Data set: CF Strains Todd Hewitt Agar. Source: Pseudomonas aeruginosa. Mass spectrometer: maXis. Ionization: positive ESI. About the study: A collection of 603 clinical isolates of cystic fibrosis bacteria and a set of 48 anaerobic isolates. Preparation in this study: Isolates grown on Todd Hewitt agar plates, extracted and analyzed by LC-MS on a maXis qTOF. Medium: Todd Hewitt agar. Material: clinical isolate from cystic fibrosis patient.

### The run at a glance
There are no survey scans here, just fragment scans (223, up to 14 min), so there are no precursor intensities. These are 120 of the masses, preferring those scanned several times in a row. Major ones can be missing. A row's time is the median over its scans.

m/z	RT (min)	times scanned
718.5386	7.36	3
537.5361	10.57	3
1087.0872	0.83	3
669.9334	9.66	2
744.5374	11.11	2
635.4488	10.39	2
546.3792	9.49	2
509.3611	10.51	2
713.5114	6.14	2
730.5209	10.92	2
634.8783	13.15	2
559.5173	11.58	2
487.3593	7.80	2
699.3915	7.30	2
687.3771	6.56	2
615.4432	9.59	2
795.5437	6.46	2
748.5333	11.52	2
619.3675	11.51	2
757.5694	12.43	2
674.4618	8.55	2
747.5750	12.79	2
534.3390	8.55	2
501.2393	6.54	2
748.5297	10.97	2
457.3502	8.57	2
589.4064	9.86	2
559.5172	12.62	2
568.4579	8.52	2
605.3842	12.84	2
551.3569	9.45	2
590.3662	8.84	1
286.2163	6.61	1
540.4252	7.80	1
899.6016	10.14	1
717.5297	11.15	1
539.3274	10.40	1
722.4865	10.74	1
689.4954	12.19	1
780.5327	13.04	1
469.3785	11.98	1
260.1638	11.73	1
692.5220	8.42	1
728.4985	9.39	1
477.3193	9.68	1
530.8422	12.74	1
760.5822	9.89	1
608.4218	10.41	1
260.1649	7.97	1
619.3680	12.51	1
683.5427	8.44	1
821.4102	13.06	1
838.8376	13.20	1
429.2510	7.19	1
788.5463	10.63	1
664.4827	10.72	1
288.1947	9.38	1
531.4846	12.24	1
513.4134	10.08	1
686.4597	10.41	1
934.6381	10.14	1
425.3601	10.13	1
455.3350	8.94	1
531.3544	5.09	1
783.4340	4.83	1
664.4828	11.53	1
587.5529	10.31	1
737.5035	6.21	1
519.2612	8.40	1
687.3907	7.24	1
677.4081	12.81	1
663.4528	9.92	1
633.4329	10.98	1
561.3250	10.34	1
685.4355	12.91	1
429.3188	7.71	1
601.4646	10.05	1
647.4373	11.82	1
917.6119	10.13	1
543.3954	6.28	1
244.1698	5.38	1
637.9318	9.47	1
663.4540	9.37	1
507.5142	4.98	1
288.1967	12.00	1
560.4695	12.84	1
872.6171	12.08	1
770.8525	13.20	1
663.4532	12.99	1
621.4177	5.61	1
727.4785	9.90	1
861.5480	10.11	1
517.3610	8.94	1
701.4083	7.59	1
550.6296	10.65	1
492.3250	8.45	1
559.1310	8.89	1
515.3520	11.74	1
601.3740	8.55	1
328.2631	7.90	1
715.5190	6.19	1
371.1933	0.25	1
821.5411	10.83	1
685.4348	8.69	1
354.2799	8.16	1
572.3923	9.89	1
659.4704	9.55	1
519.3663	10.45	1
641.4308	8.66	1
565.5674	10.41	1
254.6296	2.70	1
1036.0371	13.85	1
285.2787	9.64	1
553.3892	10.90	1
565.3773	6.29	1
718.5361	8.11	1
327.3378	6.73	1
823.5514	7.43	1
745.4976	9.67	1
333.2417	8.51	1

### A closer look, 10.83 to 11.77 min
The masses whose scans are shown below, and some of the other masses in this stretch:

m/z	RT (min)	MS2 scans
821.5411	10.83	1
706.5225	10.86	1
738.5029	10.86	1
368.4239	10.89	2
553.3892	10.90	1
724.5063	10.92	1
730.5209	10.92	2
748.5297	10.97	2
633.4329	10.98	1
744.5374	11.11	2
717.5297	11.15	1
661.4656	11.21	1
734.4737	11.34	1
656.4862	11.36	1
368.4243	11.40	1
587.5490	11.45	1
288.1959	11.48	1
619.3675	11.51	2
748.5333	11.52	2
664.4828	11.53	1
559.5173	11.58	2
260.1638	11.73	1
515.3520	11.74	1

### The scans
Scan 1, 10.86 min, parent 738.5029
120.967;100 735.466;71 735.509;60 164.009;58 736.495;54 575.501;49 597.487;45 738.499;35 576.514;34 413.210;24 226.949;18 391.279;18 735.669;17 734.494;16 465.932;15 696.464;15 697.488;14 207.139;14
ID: Best ion formula, uncertain: C39H74NNaO8P+.

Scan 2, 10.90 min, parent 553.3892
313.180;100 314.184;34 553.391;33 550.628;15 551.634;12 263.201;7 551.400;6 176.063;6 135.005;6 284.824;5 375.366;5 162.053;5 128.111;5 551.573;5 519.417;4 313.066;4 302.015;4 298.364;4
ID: Tentatively vitamin e succinate, Cc1c(C)c2c(c(C)c1OC(=O)CCC(=O)O)CCC(C)(CCCC(C)CCCC(C)CCCC(C)C)O2 or a related isomer (C33H54O5, [M+Na]+). A better scan would help confirm this.
Fragment ions: 135.005 C5H4NaO3+ | 263.201 C17H27O2+ | 313.180 C20H25O3+

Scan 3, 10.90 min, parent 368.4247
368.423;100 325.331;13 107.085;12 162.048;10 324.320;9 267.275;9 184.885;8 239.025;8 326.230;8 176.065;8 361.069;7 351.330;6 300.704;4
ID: Best ion formula, uncertain: C25H54N+. A better scan would help confirm this.

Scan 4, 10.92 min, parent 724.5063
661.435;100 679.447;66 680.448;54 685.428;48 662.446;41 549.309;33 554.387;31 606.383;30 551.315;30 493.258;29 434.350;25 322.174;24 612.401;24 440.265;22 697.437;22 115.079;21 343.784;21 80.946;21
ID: Mass differences fit C2H7N to 679.447.

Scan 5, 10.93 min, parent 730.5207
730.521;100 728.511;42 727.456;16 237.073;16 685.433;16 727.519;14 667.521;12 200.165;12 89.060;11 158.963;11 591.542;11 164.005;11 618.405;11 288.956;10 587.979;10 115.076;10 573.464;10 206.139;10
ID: Small ions: 115.076 C6H11O2+, 89.060 C4H9O2+.

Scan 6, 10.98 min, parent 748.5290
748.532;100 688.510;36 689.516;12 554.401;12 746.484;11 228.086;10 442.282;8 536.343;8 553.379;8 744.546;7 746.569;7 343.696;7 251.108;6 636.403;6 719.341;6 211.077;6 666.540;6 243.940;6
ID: Best ion formula, uncertain: C41H75NNaO9+. Another ion of the same compound would help confirm this.
Fragment ions: 228.086 C10H14NO5+ | 251.108 C17H15O2+ | 442.282 C23H40NO7+ | 636.403 C33H59NNaO9+ (C8H16 lost) | 688.510 C39H71NNaO7+ (C2H4O2 lost) | 748.532 C41H75NNaO9+ (precursor)

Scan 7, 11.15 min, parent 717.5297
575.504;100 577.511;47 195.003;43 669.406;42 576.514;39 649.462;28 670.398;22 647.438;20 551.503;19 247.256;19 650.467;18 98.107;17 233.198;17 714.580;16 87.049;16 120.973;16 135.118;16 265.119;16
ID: Mass differences fit C5H8 to 649.462. Small ions: 135.118 C10H15+.

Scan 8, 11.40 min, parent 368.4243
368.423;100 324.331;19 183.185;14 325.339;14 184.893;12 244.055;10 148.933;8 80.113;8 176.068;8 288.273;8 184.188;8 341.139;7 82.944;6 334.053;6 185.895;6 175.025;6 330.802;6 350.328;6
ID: Best ion formula, uncertain: C25H54N+. A better scan would help confirm this.

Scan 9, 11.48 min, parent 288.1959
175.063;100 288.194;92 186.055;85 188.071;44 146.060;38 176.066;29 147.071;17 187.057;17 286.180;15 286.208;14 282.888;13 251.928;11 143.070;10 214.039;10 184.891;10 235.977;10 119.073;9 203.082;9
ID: Ion formula C18H26NO2+; adduct and structure open.

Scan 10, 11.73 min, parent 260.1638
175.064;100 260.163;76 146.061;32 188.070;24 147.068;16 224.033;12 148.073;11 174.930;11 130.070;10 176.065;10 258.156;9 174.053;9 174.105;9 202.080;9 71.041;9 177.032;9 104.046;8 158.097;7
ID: Tentatively 2-heptyl-3-hydroxy-4(1H)-Quinolone, CCCCCCCc1nc2ccccc2c(O)c1O (C16H21NO2, [M+H]+).

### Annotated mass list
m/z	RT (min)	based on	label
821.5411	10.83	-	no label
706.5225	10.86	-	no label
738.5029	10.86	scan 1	tentatively C39H74NNaO8P+
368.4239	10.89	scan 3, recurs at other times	tentatively C25H54N+ (perhaps background, or a peak's tail)
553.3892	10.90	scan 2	tentatively vitamin e succinate or an isomer, C33H54O5 [M+Na]+
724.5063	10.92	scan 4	no label
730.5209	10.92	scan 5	no label
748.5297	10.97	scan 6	tentatively C41H75NNaO9+
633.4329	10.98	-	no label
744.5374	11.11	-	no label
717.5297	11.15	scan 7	no label
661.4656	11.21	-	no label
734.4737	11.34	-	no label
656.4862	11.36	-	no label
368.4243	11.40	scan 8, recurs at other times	tentatively C25H54N+ (perhaps background, or a peak's tail)
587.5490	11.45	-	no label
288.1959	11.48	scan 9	probably C18H26NO2+
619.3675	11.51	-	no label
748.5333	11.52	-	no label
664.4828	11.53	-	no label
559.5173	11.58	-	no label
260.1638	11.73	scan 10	tentatively 2-heptyl-3-hydroxy-4(1H)-Quinolone, C16H21NO2 [M+H]+
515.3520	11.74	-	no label